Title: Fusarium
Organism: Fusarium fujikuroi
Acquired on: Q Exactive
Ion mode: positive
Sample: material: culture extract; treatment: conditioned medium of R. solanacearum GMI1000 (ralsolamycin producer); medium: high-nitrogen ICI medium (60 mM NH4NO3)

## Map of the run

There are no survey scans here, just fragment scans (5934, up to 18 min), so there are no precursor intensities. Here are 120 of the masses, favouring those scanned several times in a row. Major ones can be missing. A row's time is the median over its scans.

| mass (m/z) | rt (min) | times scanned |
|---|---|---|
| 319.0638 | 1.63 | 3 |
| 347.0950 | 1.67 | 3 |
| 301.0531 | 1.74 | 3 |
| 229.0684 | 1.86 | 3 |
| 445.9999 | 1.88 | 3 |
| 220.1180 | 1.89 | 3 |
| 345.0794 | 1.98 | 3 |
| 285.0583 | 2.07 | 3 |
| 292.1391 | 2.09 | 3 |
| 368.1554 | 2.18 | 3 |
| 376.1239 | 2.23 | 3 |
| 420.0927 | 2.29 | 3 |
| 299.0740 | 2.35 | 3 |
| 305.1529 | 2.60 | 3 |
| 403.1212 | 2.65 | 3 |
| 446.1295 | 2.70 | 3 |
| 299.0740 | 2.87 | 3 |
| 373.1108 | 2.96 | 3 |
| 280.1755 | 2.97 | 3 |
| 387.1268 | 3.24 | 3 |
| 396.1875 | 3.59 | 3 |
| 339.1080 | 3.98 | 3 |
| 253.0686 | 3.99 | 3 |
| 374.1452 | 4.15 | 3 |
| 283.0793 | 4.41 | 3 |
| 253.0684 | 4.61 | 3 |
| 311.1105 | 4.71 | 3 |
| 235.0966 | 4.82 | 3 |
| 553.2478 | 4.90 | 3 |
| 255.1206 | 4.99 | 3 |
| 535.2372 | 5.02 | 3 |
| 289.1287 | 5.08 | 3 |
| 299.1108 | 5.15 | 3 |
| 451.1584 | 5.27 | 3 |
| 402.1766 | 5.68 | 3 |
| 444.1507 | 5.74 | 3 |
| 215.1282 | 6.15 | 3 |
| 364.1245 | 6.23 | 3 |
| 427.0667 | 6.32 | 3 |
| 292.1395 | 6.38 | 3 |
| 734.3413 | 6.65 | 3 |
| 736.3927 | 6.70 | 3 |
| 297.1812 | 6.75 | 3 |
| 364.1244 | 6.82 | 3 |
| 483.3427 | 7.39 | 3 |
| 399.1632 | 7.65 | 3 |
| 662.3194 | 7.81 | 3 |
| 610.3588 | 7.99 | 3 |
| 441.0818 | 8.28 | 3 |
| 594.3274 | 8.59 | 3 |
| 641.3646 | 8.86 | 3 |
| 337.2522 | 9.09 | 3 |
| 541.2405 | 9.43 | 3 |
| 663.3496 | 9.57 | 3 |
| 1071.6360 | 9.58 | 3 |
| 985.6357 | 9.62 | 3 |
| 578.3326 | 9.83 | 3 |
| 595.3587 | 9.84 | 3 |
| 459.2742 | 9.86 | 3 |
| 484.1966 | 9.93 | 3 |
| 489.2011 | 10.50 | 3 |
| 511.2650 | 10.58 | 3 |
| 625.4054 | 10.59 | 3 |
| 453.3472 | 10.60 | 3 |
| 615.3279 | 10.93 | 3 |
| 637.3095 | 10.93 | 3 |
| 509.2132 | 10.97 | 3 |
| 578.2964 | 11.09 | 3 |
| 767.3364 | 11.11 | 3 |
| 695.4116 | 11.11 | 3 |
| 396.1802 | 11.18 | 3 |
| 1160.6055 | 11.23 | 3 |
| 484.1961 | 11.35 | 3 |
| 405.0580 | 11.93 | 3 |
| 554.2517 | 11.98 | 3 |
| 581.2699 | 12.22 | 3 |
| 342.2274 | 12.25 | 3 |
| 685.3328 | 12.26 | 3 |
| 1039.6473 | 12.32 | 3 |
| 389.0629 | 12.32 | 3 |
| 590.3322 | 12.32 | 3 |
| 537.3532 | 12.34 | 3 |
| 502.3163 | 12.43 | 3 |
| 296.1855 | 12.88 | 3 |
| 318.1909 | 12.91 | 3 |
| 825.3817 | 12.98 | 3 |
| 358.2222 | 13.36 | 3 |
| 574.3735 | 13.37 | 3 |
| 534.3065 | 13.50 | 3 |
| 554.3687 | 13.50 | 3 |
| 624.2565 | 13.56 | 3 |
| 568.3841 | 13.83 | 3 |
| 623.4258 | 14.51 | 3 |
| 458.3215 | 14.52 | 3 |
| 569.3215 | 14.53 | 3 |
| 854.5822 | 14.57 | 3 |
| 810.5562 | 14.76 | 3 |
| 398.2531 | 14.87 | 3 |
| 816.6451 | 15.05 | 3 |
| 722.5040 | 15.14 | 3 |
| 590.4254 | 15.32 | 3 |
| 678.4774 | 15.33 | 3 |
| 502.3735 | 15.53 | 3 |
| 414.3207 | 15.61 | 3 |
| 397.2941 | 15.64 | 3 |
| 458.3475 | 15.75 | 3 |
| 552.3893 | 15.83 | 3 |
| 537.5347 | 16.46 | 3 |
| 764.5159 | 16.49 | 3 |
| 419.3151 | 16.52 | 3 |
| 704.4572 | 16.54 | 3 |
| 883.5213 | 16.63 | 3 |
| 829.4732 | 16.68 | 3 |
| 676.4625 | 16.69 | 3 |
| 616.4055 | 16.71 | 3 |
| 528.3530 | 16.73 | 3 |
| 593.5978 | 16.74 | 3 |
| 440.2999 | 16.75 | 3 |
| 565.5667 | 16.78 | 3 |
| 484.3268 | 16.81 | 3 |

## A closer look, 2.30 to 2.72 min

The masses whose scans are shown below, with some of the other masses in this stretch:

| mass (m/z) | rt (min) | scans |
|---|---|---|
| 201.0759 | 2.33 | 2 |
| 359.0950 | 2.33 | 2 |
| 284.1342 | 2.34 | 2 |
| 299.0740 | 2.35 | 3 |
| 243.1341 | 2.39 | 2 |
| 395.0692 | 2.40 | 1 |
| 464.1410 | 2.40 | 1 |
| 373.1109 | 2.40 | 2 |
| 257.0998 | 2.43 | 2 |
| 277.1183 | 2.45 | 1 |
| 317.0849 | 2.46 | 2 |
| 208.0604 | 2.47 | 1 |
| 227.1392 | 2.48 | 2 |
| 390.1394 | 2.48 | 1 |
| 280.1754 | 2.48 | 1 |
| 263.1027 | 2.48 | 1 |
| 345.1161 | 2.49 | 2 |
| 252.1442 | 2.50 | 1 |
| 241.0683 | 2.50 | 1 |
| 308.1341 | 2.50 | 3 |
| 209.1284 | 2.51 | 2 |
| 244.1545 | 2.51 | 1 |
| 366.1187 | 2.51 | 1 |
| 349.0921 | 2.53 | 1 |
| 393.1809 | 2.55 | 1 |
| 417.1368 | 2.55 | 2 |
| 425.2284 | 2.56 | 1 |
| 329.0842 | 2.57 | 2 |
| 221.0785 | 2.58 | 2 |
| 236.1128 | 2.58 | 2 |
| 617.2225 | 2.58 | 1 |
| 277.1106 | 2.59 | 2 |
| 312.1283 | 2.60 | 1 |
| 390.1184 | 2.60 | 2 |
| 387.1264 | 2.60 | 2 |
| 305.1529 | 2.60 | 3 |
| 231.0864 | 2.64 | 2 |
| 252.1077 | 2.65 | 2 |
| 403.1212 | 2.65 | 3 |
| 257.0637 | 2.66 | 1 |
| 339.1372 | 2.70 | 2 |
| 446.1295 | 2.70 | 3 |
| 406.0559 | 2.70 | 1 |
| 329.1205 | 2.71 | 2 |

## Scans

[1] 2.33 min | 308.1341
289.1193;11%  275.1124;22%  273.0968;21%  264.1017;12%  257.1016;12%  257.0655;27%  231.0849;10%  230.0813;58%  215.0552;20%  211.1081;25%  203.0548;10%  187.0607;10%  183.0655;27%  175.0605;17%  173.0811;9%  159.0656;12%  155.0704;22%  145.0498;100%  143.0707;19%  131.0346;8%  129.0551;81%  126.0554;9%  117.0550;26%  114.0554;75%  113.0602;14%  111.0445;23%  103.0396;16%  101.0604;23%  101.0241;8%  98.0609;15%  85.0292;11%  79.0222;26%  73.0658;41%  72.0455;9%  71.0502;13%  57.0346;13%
Tentative composition C12H22NO8+. A better scan would help confirm this. Confidence 0.72.
Annotated peaks:
273.0968 = C12H17O7+ loss of H2O + NH3
215.0552 = C9H11O6+
203.0548 = C8H11O6+ loss of C4H11NO2
187.0607 = C8H11O5+ loss of C4H11NO3
183.0655 = C9H11O4+
175.0605 = C7H11O5+ loss of C5H11NO3
173.0811 = C8H13O4+ loss of C4H9NO4
159.0656 = C7H11O4+ loss of C5H11NO4
155.0704 = C8H11O3+ loss of C4H11NO5
145.0498 = C6H9O4+ loss of C6H13NO4
131.0346 = C5H7O4+ loss of C7H15NO4
129.0551 = C6H9O3+ loss of C6H13NO5
117.0550 = C5H9O3+ loss of C7H13NO5
113.0602 = C6H9O2+ loss of C6H13NO6
111.0445 = C6H7O2+ loss of C6H15NO6
103.0396 = C4H7O3+
101.0604 = C5H9O2+
101.0241 = C4H5O3+
85.0292 = C4H5O2+
73.0658 = C4H9O+
71.0502 = C4H7O+
57.0346 = C3H5O+

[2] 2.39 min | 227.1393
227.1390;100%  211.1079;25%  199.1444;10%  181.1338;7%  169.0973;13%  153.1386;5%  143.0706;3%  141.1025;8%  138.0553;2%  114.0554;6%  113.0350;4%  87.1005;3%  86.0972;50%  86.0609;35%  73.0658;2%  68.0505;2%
Composition C11H19N2O3+; not identified further. Confidence 1.00.
Annotated peaks:
227.1390 = C11H19N2O3+ precursor
211.1079 = C10H15N2O3+ loss of CH4
199.1444 = C10H19N2O2+ loss of CO
181.1338 = C10H17N2O+ loss of CH2O2
169.0973 = C8H13N2O2+ loss of C3H6O
153.1386 = C9H17N2+ loss of C2H2O3
141.1025 = C7H13N2O+ loss of C4H6O2
138.0553 = C7H8NO2+ loss of C4H11NO
114.0554 = C5H8NO2+ loss of C6H11NO
113.0350 = C4H5N2O2+ loss of C7H14O
86.0972 = C5H12N+ loss of C6H7NO3
86.0609 = C4H8NO+ loss of C7H11NO2
73.0658 = C4H9O+ loss of C7H10N2O2
68.0505 = C4H6N+ loss of C7H13NO3

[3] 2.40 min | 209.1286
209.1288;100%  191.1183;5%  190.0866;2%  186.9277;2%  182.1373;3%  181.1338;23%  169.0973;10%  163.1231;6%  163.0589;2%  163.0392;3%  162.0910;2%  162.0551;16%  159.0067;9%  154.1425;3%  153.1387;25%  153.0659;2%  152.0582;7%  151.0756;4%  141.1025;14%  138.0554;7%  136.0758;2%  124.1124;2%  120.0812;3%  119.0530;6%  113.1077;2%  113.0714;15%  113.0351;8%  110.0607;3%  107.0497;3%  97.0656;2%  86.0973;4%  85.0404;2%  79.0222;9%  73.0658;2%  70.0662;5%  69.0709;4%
Composition C11H17N2O2+; not identified further. Another ion of the same compound would help confirm this. Confidence 0.94.
Annotated peaks:
209.1288 = C11H17N2O2+ precursor
191.1183 = C11H15N2O+ loss of H2O
181.1338 = C10H17N2O+ loss of CO
169.0973 = C8H13N2O2+ loss of C3H4
163.1231 = C10H15N2+ loss of CH2O2
162.0910 = C10H12NO+ loss of CH5NO
153.1387 = C9H17N2+ loss of C2O2
153.0659 = C7H9N2O2+ loss of C4H8
152.0582 = C7H8N2O2+•
151.0756 = C9H11O2+ loss of C2H6N2
141.1025 = C7H13N2O+ loss of C4H4O
138.0554 = C7H8NO2+ loss of C4H9N
136.0758 = C8H10NO+ loss of C3H7NO
124.1124 = C8H14N+ loss of C3H3NO2
120.0812 = C8H10N+ loss of C3H7NO2
113.1077 = C6H13N2+ loss of C5H4O2
113.0714 = C5H9N2O+ loss of C6H8O
113.0351 = C4H5N2O2+ loss of C7H12
110.0607 = C6H8NO+ loss of C5H9NO
107.0497 = C7H7O+ loss of C4H10N2O
97.0656 = C6H9O+ loss of C5H8N2O
86.0973 = C5H12N+ loss of C6H5NO2
85.0404 = C3H5N2O+ loss of C8H12O
73.0658 = C4H9O+ loss of C7H8N2O
70.0662 = C4H8N+ loss of C7H9NO2
69.0709 = C5H9+ loss of C6H8N2O2

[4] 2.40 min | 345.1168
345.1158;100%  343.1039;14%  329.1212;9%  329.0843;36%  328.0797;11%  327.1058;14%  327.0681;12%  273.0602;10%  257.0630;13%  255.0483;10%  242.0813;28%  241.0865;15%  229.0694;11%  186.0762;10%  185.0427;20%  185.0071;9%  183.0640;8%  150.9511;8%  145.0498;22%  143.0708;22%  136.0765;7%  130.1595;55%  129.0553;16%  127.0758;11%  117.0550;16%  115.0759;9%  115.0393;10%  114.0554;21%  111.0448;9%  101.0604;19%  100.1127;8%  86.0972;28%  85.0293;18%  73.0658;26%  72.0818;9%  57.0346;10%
Precursor loses C6H10O5 to 183.0640. By mass alone: 136.0765 C8H10NO+, 130.1595 C8H20N+, 129.0553 C6H9O3+, 127.0758 C7H11O2+, 117.0550 C5H9O3+, 115.0759 C6H11O2+, 115.0393 C5H7O3+, 114.0554 C5H8NO2+, 111.0448 C6H7O2+, 101.0604 C5H9O2+, 100.1127 C6H14N+, 86.0972 C5H12N+, 85.0293 C4H5O2+. No formula scored well. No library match.

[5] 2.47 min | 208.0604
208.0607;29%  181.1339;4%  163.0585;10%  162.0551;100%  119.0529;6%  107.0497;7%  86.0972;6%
Tentative composition C10H10NO4+. This spectrum alone may not be enough to confirm it. Confidence 0.84.
Annotated peaks:
208.0607 = C10H10NO4+ precursor
162.0551 = C9H8NO2+ loss of CH2O2
107.0497 = C7H7O+ loss of C3H3NO3
Chance of each structure for C10H9NO4 [M+H]+:
O=C1NC(C(=O)O)Cc2ccc(O)cc21: 0.09
JS-1, O=C(O)C1Cc2cc(O)c(O)cc2C=N1: 0.03
something else: 0.88

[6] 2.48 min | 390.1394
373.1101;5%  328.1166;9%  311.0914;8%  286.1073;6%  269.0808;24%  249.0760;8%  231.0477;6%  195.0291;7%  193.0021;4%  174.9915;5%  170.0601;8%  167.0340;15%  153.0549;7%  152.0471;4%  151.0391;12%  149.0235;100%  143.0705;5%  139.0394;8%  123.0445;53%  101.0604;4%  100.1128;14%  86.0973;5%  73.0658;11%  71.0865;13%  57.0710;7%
Tentative composition C16H24NO10+. Confidence 0.63.
Annotated peaks:
249.0760 = C13H13O5+
195.0291 = C9H7O5+ loss of C7H17NO5
170.0601 = C11H8NO+
167.0340 = C8H7O4+
153.0549 = C8H9O3+
151.0391 = C8H7O3+
149.0235 = C8H5O3+
139.0394 = C7H7O3+
123.0445 = C7H7O2+
101.0604 = C5H9O2+
100.1128 = C6H14N+
86.0973 = C5H12N+
73.0658 = C4H9O+
71.0865 = C5H11+
57.0710 = C4H9+

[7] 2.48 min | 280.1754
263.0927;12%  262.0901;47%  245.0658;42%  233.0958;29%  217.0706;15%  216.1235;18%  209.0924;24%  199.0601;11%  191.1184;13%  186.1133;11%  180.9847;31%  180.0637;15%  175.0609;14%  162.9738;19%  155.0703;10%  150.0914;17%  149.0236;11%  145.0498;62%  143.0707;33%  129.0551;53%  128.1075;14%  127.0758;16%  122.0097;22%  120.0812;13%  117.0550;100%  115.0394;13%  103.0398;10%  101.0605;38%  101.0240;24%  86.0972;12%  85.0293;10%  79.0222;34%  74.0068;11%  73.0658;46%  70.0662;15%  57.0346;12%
Composition C12H26NO6+; not identified further. Confidence 0.97.
Annotated peaks:
216.1235 = C10H18NO4+
186.1133 = C9H16NO3+
150.0914 = C9H12NO+
145.0498 = C6H9O4+
129.0551 = C6H9O3+
127.0758 = C7H11O2+
117.0550 = C5H9O3+ loss of C7H17NO3
115.0394 = C5H7O3+
103.0398 = C4H7O3+ loss of C8H19NO3
101.0605 = C5H9O2+ loss of C7H17NO4
101.0240 = C4H5O3+
85.0293 = C4H5O2+
73.0658 = C4H9O+
57.0346 = C3H5O+

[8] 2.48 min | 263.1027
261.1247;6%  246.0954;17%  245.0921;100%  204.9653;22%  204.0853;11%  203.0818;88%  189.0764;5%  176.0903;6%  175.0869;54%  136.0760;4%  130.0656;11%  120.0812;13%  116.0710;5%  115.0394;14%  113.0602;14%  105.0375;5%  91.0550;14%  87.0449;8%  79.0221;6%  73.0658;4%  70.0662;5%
Tentatively O=C(O)CC1NC(=O)C(Cc2ccccc2)NC1=O or a related isomer (C13H14N2O4, [M+H]+). Confidence 0.51.
Annotated peaks:
245.0921 = C13H13N2O3+ loss of H2O
203.0818 = C11H11N2O2+ loss of C2H4O2
175.0869 = C10H11N2O+ loss of C3H4O3
136.0760 = C8H10NO+ loss of C5H5NO3
130.0656 = C9H8N+ loss of C4H7NO4
120.0812 = C8H10N+ loss of C5H5NO4
116.0710 = C5H10NO2+ loss of C8H5NO2
115.0394 = C5H7O3+ loss of C8H8N2O
113.0602 = C6H9O2+ loss of C7H6N2O2
91.0550 = C7H7+ loss of C6H8N2O4
87.0449 = C4H7O2+ loss of C9H8N2O2
73.0658 = C4H9O+ loss of C9H6N2O3
70.0662 = C4H8N+ loss of C9H7NO4
Chance of each structure for C13H14N2O4 [M+H]+:
O=C(O)CC1NC(=O)C(Cc2ccccc2)NC1=O: 0.42
something else: 0.58

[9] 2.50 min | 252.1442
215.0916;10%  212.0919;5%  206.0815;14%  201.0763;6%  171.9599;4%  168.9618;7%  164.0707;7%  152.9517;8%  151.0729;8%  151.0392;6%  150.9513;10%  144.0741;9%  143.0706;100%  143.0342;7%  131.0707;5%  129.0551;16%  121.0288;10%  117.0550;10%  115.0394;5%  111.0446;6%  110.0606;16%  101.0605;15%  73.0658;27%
Ion C10H22NO6+, likely [M+NH4]+ of C10H18O6; structure open. Confidence 0.90.
Annotated peaks:
164.0707 = C9H10NO2+
131.0707 = C6H11O3+ loss of C4H11NO3
129.0551 = C6H9O3+
121.0288 = C7H5O2+
117.0550 = C5H9O3+ loss of C5H13NO3
115.0394 = C5H7O3+
111.0446 = C6H7O2+
101.0605 = C5H9O2+ loss of C5H13NO4
73.0658 = C4H9O+ loss of C6H13NO5

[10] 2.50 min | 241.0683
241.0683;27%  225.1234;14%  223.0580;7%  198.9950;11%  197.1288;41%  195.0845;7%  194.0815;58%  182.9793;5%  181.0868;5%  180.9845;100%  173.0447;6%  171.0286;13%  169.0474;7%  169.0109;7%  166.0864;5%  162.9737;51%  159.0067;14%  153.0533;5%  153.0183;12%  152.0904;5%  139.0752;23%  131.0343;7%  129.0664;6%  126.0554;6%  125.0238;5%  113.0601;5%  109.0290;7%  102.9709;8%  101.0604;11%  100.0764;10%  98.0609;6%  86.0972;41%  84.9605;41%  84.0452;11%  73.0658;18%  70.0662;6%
By mass alone: 101.0604 C5H9O2+. No formula scored well. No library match.

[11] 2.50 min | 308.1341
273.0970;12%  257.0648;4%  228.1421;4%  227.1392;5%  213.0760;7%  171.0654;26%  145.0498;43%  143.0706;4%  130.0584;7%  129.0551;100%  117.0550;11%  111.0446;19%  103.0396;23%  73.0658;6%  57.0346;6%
Ion C12H22NO8+, likely [M+NH4]+ of C12H18O8; structure open. Confidence 0.74.
Annotated peaks:
273.0970 = C12H17O7+ loss of H2O + NH3
213.0760 = C10H13O5+
171.0654 = C8H11O4+ loss of C4H11NO4
145.0498 = C6H9O4+ loss of C6H13NO4
129.0551 = C6H9O3+ loss of C6H13NO5
117.0550 = C5H9O3+ loss of C7H13NO5
111.0446 = C6H7O2+ loss of C6H15NO6
103.0396 = C4H7O3+
73.0658 = C4H9O+
57.0346 = C3H5O+

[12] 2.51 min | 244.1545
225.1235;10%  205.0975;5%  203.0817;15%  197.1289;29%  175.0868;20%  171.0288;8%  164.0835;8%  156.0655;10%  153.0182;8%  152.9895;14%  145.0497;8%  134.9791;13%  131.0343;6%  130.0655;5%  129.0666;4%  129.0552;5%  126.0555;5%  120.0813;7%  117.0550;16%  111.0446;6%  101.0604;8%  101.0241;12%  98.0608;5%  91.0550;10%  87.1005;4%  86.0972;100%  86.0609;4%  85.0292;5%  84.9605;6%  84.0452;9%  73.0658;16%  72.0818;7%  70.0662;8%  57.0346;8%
Tentative composition C12H22NO4+. Confidence 0.60.
Annotated peaks:
156.0655 = C7H10NO3+ loss of C5H12O
145.0497 = C6H9O4+ loss of C6H13N
131.0343 = C5H7O4+ loss of C7H15N
130.0655 = C9H8N+
129.0552 = C6H9O3+ loss of C6H13NO
126.0555 = C6H8NO2+ loss of C6H14O2
120.0813 = C8H10N+
117.0550 = C5H9O3+ loss of C7H13NO
111.0446 = C6H7O2+ loss of C6H15NO2
101.0604 = C5H9O2+ loss of C7H13NO2
101.0241 = C4H5O3+ loss of C8H17NO
98.0608 = C5H8NO+ loss of C7H14O3
91.0550 = C7H7+
86.0972 = C5H12N+ loss of C7H10O4
86.0609 = C4H8NO+ loss of C8H14O3
85.0292 = C4H5O2+ loss of C8H17NO2
84.0452 = C4H6NO+ loss of C8H16O3
73.0658 = C4H9O+ loss of C8H13NO3
72.0818 = C4H10N+ loss of C8H12O4
70.0662 = C4H8N+ loss of C8H14O4
57.0346 = C3H5O+ loss of C9H17NO3

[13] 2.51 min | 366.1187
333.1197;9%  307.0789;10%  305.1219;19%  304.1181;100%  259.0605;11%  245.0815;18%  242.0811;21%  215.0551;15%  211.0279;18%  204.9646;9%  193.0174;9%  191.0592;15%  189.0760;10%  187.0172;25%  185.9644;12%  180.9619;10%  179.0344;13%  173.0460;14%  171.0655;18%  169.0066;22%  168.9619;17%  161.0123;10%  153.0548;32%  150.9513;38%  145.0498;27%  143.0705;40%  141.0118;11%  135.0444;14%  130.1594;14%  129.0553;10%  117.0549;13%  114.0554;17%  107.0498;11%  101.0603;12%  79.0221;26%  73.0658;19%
Tentative composition C17H20NO8+. Another ion of the same compound would help confirm this. Confidence 0.74.
Annotated peaks:
304.1181 = C16H18NO5+ loss of CH2O3
259.0605 = C14H11O5+ loss of C3H9NO3
245.0815 = C14H13O4+ loss of C3H7NO4
242.0811 = C14H12NO3+ loss of C3H8O5
215.0551 = C9H11O6+ loss of C8H9NO2
191.0592 = C10H9NO3+•
189.0760 = C8H13O5+ loss of C9H7NO3
179.0344 = C9H7O4+ loss of C8H13NO4
173.0460 = C7H9O5+ loss of C10H11NO3
171.0655 = C8H11O4+ loss of C9H9NO4
153.0548 = C8H9O3+
145.0498 = C6H9O4+
135.0444 = C8H7O2+
129.0553 = C6H9O3+
117.0549 = C5H9O3+
107.0498 = C7H7O+
101.0603 = C5H9O2+
73.0658 = C4H9O+

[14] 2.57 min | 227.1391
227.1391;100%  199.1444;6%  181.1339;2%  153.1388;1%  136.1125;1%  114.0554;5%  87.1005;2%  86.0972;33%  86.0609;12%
Composition C11H19N2O3+; not identified further. Confidence 1.00.
Annotated peaks:
227.1391 = C11H19N2O3+ precursor
199.1444 = C10H19N2O2+ loss of CO
181.1339 = C10H17N2O+ loss of CH2O2
153.1388 = C9H17N2+ loss of C2H2O3
136.1125 = C9H14N+ loss of C2H5NO3
114.0554 = C5H8NO2+ loss of C6H11NO
86.0972 = C5H12N+ loss of C6H7NO3
86.0609 = C4H8NO+ loss of C7H11NO2

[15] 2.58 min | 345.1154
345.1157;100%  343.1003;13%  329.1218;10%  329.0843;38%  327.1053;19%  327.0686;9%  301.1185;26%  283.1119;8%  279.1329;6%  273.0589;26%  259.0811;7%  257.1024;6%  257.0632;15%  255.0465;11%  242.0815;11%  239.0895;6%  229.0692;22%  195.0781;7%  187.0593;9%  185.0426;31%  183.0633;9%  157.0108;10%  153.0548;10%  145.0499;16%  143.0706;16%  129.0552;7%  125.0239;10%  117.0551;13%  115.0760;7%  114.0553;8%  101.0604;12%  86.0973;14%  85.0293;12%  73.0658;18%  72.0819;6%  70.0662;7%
Precursor loses H2O to 327.1053, C6H10O5 to 183.0633. By mass alone: 129.0552 C6H9O3+, 125.0239 C6H5O3+, 117.0551 C5H9O3+, 115.0760 C6H11O2+, 114.0553 C5H8NO2+, 101.0604 C5H9O2+, 86.0973 C5H12N+, 85.0293 C4H5O2+. No formula scored well. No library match.

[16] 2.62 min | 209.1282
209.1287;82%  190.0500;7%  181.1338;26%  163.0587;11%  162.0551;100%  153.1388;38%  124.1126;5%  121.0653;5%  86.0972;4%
Composition C11H17N2O2+; not identified further. Another ion of the same compound would help confirm this.

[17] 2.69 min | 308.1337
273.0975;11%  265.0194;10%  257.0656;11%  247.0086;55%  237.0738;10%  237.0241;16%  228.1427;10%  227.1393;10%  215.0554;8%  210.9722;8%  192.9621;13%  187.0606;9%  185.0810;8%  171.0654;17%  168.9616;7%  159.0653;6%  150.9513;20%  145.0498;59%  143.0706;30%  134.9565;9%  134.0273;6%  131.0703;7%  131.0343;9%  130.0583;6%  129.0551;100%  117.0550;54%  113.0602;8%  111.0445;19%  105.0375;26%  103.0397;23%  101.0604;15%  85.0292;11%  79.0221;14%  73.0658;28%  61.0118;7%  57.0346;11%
Ion C12H22NO8+, likely [M+NH4]+ of C12H18O8; structure open. Confidence 0.96.
Annotated peaks:
273.0975 = C12H17O7+ loss of H2O + NH3
215.0554 = C9H11O6+
187.0606 = C8H11O5+ loss of C4H11NO3
185.0810 = C9H13O4+ loss of C3H9NO4
171.0654 = C8H11O4+ loss of C4H11NO4
159.0653 = C7H11O4+ loss of C5H11NO4
145.0498 = C6H9O4+ loss of C6H13NO4
131.0703 = C6H11O3+ loss of C6H11NO5
131.0343 = C5H7O4+ loss of C7H15NO4
129.0551 = C6H9O3+ loss of C6H13NO5
117.0550 = C5H9O3+ loss of C7H13NO5
113.0602 = C6H9O2+ loss of C6H13NO6
111.0445 = C6H7O2+ loss of C6H15NO6
103.0397 = C4H7O3+
101.0604 = C5H9O2+
85.0292 = C4H5O2+
73.0658 = C4H9O+
57.0346 = C3H5O+

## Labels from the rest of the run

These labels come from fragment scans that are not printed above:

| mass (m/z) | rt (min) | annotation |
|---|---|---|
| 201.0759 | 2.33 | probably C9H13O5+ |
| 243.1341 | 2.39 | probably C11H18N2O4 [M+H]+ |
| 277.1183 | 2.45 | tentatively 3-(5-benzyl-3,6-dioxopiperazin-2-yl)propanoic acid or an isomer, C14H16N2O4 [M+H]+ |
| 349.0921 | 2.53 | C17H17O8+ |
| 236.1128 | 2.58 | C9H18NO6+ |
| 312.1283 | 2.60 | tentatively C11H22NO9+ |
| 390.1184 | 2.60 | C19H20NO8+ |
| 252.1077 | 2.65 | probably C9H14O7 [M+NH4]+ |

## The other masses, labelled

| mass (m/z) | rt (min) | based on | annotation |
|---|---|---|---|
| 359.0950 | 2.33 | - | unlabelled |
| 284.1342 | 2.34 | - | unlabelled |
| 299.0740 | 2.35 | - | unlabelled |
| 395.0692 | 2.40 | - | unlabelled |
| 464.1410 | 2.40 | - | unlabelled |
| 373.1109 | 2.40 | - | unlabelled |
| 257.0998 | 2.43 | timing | probably [M+Na]+ of the molecule that gives 252.1442 (C10H18O6) |
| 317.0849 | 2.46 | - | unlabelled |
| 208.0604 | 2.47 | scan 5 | tentatively C10H10NO4+ |
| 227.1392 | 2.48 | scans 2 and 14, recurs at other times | C11H19N2O3+ (perhaps background, or a peak's tail) |
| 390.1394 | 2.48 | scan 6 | tentatively C16H24NO10+ |
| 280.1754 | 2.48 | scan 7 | C12H26NO6+ |
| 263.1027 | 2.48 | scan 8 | tentatively O=C(O)CC1NC(=O)C(Cc2ccccc2)NC1=O or an isomer, C13H14N2O4 [M+H]+ |
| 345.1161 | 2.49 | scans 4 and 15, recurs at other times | unlabelled (perhaps background, or a peak's tail) |
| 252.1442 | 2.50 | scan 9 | probably C10H18O6 [M+NH4]+ |
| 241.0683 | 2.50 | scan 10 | unlabelled |
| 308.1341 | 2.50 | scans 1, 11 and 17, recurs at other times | probably C12H18O8 [M+NH4]+ (perhaps background, or a peak's tail) |
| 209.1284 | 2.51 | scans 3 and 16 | probably C11H17N2O2+ |
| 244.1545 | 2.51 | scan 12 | tentatively C12H22NO4+ |
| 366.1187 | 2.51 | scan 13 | tentatively C17H20NO8+ |
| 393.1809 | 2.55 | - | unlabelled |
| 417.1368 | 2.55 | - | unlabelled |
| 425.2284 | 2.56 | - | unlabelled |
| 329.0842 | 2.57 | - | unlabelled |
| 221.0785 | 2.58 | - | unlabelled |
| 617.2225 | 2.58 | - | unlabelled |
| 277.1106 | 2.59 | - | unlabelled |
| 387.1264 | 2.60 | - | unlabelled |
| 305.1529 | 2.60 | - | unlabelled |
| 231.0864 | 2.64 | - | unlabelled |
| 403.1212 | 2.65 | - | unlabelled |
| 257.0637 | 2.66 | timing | probably [M+Na]+ of the molecule that gives 252.1077 (C9H14O7) |
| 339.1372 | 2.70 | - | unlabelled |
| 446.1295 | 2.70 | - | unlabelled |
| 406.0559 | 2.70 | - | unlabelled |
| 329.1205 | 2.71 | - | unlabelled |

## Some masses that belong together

- At 2.50 min, 2 masses probably come from one molecule, C10H18O6: 252.1442 [M+NH4]+ and 257.0998 [M+Na]+.
- At 2.65 min, 2 masses probably come from one molecule, C9H14O7: 252.1077 [M+NH4]+ and 257.0637 [M+Na]+.